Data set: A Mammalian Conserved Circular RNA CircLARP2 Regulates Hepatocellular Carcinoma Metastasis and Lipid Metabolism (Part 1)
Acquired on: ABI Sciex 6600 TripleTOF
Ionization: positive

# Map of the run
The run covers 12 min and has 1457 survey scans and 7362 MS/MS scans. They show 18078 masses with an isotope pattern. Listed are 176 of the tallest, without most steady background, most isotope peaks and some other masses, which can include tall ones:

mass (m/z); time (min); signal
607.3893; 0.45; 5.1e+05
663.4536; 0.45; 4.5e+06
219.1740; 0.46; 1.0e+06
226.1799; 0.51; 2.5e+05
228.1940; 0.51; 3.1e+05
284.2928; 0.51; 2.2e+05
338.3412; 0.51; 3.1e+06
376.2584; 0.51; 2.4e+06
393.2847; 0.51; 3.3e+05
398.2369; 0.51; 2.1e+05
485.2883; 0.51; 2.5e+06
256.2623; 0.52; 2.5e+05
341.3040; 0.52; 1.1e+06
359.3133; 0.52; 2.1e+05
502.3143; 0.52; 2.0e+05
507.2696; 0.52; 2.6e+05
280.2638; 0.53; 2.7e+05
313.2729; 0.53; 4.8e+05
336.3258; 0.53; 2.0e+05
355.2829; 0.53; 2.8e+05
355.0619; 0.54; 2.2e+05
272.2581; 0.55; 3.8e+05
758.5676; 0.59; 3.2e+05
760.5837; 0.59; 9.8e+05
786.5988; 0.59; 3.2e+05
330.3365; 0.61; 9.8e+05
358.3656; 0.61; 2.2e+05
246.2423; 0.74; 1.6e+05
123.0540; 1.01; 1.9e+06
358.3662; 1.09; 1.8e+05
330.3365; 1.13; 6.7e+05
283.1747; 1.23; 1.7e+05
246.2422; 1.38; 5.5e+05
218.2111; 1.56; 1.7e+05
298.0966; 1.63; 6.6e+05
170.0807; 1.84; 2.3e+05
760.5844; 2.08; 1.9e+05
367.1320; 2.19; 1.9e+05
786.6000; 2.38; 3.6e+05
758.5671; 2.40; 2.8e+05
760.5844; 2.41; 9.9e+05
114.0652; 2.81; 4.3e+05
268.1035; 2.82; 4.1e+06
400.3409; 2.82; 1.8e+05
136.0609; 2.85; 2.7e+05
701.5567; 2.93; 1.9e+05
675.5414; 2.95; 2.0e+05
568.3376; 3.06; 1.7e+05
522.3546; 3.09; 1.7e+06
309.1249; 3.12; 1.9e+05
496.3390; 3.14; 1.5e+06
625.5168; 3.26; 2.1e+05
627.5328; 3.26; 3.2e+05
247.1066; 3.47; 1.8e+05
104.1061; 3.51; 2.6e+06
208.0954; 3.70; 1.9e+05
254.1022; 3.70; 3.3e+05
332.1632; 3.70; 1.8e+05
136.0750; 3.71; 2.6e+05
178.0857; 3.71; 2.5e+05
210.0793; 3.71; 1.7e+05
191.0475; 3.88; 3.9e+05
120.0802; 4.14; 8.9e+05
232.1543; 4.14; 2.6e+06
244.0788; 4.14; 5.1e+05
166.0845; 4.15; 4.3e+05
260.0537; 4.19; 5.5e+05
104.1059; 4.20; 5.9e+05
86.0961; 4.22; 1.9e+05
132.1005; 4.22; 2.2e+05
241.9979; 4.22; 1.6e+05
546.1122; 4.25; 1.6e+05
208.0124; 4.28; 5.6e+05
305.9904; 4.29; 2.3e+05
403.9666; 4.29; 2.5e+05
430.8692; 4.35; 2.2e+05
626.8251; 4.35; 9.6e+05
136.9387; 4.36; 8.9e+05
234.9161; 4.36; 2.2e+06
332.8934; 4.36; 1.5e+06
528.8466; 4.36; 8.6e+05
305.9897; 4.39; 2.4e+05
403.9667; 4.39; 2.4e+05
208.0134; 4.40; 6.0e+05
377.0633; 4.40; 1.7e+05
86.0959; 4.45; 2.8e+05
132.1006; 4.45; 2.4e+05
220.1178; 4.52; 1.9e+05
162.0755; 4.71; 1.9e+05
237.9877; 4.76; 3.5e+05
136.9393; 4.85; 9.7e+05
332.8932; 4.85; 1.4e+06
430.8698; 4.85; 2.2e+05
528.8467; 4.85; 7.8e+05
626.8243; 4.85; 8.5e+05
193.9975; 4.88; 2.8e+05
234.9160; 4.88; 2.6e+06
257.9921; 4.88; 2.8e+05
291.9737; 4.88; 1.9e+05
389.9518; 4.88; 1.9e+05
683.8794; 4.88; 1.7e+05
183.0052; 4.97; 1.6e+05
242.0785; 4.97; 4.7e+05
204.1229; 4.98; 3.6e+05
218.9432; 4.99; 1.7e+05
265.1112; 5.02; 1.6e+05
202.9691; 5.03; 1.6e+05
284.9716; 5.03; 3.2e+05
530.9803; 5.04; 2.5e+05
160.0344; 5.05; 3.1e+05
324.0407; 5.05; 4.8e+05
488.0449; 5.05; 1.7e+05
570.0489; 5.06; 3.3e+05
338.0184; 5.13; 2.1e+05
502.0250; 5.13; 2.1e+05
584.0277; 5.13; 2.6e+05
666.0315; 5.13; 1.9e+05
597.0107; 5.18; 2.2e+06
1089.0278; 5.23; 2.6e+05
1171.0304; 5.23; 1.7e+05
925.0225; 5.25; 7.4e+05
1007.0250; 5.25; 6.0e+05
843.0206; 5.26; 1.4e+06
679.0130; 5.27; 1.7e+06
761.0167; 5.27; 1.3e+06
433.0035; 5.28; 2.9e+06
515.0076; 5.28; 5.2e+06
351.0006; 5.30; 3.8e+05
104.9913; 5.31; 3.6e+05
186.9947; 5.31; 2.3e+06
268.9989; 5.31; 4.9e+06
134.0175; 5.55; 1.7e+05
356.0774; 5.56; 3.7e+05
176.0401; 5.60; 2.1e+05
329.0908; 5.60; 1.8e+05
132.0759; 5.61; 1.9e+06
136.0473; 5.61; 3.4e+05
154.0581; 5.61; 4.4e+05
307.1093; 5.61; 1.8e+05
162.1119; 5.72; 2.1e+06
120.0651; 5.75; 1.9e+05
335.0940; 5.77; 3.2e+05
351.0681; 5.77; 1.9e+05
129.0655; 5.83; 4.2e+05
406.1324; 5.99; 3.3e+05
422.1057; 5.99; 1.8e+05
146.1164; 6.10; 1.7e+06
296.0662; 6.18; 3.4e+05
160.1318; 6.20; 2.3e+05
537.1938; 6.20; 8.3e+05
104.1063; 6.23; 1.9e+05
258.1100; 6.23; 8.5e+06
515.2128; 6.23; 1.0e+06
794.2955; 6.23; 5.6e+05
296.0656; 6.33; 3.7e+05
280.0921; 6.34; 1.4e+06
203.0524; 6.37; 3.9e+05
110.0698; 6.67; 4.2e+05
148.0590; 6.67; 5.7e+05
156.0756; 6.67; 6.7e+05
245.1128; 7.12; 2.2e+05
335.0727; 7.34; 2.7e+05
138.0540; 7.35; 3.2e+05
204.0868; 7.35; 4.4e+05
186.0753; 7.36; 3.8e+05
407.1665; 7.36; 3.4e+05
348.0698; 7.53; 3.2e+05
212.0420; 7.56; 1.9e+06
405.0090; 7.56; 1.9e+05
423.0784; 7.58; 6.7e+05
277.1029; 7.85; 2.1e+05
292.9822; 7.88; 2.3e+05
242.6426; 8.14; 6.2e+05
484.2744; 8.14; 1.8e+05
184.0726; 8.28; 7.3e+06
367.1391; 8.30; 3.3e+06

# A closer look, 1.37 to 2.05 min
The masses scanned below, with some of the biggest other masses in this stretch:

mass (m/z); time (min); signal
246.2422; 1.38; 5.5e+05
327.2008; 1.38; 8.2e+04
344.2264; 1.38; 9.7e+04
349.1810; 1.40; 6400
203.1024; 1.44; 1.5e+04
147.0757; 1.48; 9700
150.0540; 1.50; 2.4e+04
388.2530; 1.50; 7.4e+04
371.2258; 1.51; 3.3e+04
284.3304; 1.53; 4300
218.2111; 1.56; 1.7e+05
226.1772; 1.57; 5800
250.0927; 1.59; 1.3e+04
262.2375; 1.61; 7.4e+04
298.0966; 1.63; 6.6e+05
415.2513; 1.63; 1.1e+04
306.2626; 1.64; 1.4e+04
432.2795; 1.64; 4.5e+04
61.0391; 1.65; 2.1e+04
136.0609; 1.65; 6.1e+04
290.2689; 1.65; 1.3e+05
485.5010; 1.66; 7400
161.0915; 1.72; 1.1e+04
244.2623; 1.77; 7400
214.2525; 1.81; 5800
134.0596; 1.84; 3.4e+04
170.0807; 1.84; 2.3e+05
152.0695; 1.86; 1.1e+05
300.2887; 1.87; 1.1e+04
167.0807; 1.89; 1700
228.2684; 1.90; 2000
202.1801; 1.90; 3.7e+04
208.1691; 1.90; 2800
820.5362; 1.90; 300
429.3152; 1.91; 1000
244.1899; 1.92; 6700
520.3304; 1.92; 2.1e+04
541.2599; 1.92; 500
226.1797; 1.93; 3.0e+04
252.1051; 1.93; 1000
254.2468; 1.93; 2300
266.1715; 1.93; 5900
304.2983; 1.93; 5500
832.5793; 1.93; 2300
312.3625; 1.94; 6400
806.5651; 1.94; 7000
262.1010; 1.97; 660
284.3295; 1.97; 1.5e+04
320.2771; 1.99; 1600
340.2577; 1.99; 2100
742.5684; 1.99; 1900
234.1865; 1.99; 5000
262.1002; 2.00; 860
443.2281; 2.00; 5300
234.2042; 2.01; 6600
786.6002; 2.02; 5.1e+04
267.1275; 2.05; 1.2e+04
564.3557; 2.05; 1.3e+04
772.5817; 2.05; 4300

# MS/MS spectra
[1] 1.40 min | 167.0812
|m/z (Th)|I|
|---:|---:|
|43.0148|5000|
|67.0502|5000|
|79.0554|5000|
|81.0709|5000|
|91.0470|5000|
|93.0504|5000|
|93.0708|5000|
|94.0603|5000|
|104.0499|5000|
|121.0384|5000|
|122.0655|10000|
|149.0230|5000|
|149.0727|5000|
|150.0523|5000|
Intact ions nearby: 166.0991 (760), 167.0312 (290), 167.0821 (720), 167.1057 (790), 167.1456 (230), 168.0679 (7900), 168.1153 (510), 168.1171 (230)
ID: Ion formula probably C8H11N2O2+. A better scan would help confirm this. The spectrum may be mixed.

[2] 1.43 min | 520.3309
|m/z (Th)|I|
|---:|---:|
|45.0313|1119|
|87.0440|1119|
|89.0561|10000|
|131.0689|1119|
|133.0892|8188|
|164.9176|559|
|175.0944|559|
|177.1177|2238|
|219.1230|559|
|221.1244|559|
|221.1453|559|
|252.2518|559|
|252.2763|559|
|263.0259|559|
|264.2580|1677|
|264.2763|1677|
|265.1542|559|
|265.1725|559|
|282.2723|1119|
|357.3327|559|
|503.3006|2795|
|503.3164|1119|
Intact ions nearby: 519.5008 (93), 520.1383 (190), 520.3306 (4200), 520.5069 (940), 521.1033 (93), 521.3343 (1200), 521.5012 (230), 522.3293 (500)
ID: Ion formula probably C22H50NO12+. This ion alone may not settle the call. Much of the strong signal is not assigned to this ion.

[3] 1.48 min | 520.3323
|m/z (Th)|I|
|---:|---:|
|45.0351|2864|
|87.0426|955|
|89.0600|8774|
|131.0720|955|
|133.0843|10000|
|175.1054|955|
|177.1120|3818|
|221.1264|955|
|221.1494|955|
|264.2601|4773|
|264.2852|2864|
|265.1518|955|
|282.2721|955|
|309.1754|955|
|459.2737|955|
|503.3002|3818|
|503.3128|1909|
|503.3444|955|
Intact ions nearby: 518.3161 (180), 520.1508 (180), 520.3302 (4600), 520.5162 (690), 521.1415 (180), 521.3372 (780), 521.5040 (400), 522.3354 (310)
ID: [M+NH4]+ of C22H46O12; probably undecaethylene glycol, OCCOCCOCCOCCOCCOCCOCCOCCOCCOCCOCCO or a near isomer.
Assigned peaks: m/z 45.0351 C2H5O+; m/z 87.0426 C4H7O2+; m/z 89.0600 C4H9O2+; m/z 133.0843 C6H13O3+; m/z 177.1120 C8H17O4+
Ranked candidates for C22H46O12 [M+NH4]+: undecaethylene glycol, OCCOCCOCCOCCOCCOCCOCCOCCOCCOCCOCCO (44%); something else (56%)

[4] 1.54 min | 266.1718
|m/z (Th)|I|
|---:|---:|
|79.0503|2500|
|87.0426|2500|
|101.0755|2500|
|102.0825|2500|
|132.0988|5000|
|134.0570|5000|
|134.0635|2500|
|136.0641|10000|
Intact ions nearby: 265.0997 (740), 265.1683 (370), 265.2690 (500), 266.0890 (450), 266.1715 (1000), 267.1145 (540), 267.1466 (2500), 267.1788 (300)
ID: Ion formula probably C13H25NNaO3+. This ion alone may not settle the call. Much of the strong signal is not assigned to this ion.

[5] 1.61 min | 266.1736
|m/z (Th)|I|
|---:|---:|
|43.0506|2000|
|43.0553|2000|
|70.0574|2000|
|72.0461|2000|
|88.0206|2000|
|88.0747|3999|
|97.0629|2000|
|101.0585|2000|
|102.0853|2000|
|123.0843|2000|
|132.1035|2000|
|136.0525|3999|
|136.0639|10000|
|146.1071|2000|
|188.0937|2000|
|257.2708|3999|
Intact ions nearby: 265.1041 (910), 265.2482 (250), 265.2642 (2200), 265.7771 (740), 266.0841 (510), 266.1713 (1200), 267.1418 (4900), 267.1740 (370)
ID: Ion formula probably C13H25NNaO3+. This ion alone may not settle the call. Much of the strong signal is not assigned to this ion. The spectrum may be mixed.

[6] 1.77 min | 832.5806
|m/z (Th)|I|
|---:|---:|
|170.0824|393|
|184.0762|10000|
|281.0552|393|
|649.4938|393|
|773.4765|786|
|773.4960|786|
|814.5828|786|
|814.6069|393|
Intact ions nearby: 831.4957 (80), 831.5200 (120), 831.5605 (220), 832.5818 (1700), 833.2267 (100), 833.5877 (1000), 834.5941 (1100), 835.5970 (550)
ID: Likely formula C48H82NO8P ([M+H]+, ion C48H83NO8P+).
Assigned peaks: m/z 184.0762 C12H10NO+

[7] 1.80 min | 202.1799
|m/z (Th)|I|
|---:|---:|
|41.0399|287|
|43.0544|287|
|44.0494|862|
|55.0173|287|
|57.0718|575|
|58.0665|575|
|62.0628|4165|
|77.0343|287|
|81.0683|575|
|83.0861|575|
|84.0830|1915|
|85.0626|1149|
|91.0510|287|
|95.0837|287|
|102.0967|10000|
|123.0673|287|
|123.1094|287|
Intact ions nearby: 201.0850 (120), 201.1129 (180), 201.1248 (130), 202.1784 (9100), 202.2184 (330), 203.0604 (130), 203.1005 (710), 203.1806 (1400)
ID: The ion is C11H24NO2+. A better scan would help confirm this. Much of the strong signal is not assigned to this ion.

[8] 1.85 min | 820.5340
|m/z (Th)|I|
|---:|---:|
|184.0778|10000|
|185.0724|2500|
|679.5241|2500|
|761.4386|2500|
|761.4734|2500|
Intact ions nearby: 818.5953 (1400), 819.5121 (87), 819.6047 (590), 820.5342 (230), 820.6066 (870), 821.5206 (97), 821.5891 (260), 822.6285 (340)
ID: Ion formula probably C42H79NO12P+. The spectrum may be mixed.

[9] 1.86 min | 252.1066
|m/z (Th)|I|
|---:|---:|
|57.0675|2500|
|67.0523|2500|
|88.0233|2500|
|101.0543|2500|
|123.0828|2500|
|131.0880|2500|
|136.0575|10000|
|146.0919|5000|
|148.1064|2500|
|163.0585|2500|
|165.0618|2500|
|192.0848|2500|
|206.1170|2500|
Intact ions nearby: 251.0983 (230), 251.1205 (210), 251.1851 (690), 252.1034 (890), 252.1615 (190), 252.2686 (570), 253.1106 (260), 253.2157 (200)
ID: Losses from the precursor: C2H4O2 to 192.0848. Low-mass fragments fit 148.1064 C5H14N3O2+. No formula scored well. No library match.

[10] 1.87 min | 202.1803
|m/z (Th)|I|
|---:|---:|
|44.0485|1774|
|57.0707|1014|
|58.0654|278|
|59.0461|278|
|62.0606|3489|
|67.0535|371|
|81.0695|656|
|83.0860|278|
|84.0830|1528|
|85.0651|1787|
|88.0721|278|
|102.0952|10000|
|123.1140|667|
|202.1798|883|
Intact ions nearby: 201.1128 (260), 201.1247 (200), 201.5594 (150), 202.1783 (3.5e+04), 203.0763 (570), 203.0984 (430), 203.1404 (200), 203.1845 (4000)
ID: [M+H]+ of 4-Hydroxy-1-(2-hydroxyethyl)-2,2,6,6-tetramethylpiperidine (C11H23NO2); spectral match. CC1(C)CC(O)CC(C)(C)N1CCO.
Assigned peaks: m/z 44.0485 C2H6N+; m/z 57.0707 C4H9+; m/z 58.0654 C3H8N+; m/z 62.0606 C2H8NO+; m/z 67.0535 C5H7+; m/z 81.0695 C6H9+; m/z 83.0860 C6H11+; m/z 85.0651 C5H9O+; m/z 202.1798 C11H24NO2+ (precursor)

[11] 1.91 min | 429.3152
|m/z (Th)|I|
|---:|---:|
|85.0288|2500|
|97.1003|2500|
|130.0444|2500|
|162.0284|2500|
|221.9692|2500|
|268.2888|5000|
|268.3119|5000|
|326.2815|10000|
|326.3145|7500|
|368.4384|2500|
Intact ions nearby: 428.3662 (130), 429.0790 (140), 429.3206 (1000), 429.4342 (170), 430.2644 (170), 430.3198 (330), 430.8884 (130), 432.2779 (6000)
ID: Low-mass fragments fit 97.1003 C7H13+, 85.0288 C4H5O2+. No formula scored well. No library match.

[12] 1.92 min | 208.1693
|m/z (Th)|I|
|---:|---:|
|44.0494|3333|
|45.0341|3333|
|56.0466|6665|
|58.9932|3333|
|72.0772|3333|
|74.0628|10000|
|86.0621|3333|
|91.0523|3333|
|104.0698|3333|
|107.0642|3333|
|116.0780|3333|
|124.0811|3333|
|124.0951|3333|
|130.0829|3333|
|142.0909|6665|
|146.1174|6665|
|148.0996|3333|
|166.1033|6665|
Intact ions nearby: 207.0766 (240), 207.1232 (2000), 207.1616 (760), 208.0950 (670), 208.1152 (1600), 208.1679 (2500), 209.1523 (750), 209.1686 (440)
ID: Ion formula probably C13H22NO+. May be an in-source fragment. Much of the strong signal is not assigned to this ion. The spectrum may be mixed.

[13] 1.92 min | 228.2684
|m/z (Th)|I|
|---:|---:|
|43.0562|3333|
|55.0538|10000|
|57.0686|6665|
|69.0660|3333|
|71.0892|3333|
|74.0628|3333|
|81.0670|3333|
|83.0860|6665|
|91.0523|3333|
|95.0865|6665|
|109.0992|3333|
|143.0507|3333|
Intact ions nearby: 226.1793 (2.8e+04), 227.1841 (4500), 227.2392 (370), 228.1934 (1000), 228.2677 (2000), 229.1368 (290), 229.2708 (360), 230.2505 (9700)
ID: Ion formula probably C15H34N+. A better scan would help confirm this.

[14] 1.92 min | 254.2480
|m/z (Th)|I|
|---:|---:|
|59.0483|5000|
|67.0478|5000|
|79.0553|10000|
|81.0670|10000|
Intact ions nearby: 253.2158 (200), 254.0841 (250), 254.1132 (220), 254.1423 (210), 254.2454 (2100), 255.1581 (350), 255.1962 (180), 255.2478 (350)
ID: The ion is C16H32NO+. A better scan would help confirm this.
Assigned peaks: m/z 59.0483 C3H7O+; m/z 79.0553 C6H7+

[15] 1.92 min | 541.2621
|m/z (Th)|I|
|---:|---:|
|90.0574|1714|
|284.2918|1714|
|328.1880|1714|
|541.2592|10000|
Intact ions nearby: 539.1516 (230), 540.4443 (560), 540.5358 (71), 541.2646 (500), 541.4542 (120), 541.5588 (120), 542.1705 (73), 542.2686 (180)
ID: This mass peaks at the same time as that of scan 3, and the two masses fit one molecule, C22H46O12, as [M+NH4]+ there and [M+K]+ here. The ion is then C22H46KO12+.

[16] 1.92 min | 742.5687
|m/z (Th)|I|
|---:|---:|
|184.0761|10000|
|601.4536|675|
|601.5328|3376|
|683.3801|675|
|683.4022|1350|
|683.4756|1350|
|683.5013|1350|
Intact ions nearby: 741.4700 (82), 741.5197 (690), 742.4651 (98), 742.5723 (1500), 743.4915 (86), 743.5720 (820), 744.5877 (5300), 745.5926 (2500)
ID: Likely formula C42H80NO7P ([M+H]+, ion C42H81NO7P+). A better scan would help confirm this.
Assigned peaks: m/z 184.0761 C12H10NO+; m/z 601.4536 C34H66O6P+; m/z 601.5328 C36H74O4P+; m/z 683.5013 C39H72O7P+ (C3H9N lost)

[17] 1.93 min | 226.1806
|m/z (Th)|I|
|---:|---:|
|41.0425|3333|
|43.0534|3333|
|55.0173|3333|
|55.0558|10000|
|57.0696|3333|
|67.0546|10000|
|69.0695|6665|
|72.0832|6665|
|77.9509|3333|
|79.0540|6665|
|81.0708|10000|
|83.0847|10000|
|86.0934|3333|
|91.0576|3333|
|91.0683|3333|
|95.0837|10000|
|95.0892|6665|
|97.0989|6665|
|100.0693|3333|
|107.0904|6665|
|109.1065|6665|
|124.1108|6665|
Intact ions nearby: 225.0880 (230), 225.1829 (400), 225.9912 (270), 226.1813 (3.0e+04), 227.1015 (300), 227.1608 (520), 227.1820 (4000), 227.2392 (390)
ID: Ion formula probably C13H24NO2+. Much of the strong signal is not assigned to this ion.

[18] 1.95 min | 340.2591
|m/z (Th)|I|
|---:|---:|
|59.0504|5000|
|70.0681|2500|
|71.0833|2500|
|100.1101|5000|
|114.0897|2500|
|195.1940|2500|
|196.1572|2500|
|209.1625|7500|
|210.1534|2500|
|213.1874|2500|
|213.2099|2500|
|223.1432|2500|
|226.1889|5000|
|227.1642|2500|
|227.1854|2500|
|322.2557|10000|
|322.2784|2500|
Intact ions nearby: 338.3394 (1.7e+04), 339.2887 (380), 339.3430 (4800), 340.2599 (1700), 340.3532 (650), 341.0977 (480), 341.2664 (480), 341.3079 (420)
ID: Ion formula probably C18H34N3O3+. This spectrum alone may not be enough to confirm it. The spectrum may be mixed.

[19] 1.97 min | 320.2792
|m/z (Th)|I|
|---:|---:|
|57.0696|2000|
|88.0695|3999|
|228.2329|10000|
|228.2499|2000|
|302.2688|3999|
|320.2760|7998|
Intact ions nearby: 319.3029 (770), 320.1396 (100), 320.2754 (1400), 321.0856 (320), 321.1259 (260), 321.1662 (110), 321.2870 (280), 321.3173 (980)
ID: Ion formula probably C17H38NO4+.
Assigned peaks: m/z 57.0696 C4H9+; m/z 228.2329 C14H30NO+ (C3H8O3 lost); m/z 302.2688 C17H36NO3+ (H2O lost); m/z 320.2760 C17H38NO4+ (precursor)
Ranked candidates for C17H37NO4 [M+H]+: 5-(dodecylamino)pentane-1,2,3,4-tetrol, CCCCCCCCCCCCNCC(O)C(O)C(O)CO (12%); something else (88%)

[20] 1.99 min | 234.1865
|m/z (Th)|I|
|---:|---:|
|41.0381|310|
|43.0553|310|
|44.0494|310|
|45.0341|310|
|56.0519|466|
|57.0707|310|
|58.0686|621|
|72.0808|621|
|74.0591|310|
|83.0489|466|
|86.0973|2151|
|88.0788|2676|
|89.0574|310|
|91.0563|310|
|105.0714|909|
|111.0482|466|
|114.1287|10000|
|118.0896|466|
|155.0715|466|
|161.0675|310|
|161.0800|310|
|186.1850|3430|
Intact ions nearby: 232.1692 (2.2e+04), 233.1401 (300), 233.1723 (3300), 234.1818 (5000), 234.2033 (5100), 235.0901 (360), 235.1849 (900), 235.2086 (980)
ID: Losses from the precursor: CH4S to 186.1850. Low-mass fragments fit 114.1287 C7H16N+, 86.0973 C5H12N+, 72.0808 C4H10N+. Candidate ion formulas, none certain: C15H24NO+ 0.49; C12H28NOS+ 0.10. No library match.

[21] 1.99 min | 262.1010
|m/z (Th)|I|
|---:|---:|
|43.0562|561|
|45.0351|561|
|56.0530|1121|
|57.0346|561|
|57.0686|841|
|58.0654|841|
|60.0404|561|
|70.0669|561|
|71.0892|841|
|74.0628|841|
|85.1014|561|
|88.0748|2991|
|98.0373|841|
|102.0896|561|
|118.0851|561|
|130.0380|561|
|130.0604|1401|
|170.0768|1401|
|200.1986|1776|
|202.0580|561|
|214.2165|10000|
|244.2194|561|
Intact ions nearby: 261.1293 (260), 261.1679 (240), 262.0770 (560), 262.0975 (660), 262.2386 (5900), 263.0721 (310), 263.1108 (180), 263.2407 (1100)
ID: Losses from the precursor: C5H8O4 to 130.0604. Low-mass fragments fit 118.0851 C5H12NO2+, 88.0748 C4H10NO+, 58.0654 C3H8N+, 57.0686 C4H9+, 57.0346 C3H5O+, 45.0351 C2H5O+. No formula scored well. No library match.

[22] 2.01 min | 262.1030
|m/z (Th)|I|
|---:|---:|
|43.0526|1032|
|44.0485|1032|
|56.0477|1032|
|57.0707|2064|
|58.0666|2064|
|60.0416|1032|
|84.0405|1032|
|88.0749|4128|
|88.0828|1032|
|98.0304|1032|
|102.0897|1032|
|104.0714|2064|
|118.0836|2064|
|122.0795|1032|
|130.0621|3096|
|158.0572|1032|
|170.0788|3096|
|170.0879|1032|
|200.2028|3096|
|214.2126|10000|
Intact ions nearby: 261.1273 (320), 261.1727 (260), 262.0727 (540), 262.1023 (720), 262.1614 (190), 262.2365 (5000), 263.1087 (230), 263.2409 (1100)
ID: Losses from the precursor: C5H8O4 to 130.0621. Low-mass fragments fit 122.0795 C4H12NO3+, 104.0714 C4H10NO2+, 88.0749 C4H10NO+, 58.0666 C3H8N+, 57.0707 C4H9+, 44.0485 C2H6N+, 43.0526 C3H7+. No formula scored well. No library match. The spectrum may be mixed.

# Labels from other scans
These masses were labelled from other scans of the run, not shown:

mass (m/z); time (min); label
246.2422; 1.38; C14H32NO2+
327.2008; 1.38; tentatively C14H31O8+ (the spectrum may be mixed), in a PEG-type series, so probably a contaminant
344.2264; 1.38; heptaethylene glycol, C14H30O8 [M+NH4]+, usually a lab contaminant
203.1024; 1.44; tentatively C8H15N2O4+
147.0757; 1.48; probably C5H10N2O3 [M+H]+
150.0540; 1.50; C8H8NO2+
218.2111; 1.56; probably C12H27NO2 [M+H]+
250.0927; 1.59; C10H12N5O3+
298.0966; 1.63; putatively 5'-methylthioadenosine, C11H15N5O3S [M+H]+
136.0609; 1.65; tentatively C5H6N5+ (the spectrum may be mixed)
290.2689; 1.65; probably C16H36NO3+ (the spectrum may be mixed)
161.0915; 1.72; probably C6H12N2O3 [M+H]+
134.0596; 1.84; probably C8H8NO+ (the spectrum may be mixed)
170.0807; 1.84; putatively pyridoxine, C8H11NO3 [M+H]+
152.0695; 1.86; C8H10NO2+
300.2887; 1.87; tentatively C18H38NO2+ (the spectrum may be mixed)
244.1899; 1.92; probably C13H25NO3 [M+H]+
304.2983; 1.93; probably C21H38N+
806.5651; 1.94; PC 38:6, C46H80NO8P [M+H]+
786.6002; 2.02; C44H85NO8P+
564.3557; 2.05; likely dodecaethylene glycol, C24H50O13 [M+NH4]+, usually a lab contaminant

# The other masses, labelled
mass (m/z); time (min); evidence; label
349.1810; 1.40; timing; probably [M+Na]+ of the molecule that gives 344.2264 (heptaethylene glycol), usually a lab contaminant
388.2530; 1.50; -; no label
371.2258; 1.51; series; probably an ethoxylated polymer, in a series 44.026 Da apart in neutral mass
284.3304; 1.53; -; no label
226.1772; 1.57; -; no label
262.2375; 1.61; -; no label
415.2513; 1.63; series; probably an ethoxylated polymer, in a series 44.026 Da apart in neutral mass
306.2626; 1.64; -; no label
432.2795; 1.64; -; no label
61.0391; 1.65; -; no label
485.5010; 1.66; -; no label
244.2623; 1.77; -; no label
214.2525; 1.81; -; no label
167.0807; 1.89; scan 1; tentatively C8H11N2O2+ (the spectrum may be mixed)
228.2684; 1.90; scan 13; tentatively C15H34N+
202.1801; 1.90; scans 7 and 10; putatively 4-Hydroxy-1-(2-hydroxyethyl)-2,2,6,6-tetramethylpiperidine, C11H23NO2 [M+H]+, usually a lab contaminant
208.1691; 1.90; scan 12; tentatively C13H22NO+ (the spectrum may be mixed)
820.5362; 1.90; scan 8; tentatively C42H79NO12P+ (the spectrum may be mixed)
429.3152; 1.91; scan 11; no label
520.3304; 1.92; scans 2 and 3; likely undecaethylene glycol or an isomer, C22H46O12 [M+NH4]+, usually a lab contaminant
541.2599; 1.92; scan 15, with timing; probably [M+K]+ of the molecule that gives 520.3304 (likely undecaethylene glycol or an isomer), usually a lab contaminant
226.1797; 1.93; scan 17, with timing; probably [M+H-H2O]+ of the molecule that gives 244.1899 (C13H25NO3)
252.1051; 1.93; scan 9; no label
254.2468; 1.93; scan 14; probably C16H32NO+
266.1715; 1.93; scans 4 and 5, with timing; probably [M+Na]+ of the molecule that gives 244.1899 (C13H25NO3)
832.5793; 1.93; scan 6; probably C48H82NO8P [M+H]+
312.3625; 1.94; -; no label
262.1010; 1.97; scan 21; no label
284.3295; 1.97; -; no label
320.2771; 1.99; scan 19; tentatively C17H38NO4+
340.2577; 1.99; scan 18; tentatively C18H34N3O3+ (the spectrum may be mixed)
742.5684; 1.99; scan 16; probably C42H80NO7P [M+H]+
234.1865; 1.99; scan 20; no label
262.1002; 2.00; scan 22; no label
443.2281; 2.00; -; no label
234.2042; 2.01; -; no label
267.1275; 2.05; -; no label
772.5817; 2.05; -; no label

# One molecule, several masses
- At 1.38 min, 2 masses probably come from one molecule, heptaethylene glycol (C14H30O8), usually a lab contaminant: 344.2264 [M+NH4]+ and 349.1810 [M+Na]+.
- At 1.92 min, 2 masses probably come from one molecule, likely undecaethylene glycol or an isomer (C22H46O12), usually a lab contaminant: 520.3304 [M+NH4]+ and 541.2599 [M+K]+.
- At 1.92 min, 3 masses probably come from one molecule, C13H25NO3: 244.1899 [M+H]+, 266.1715 [M+Na]+ and 226.1797 [M+H-H2O]+.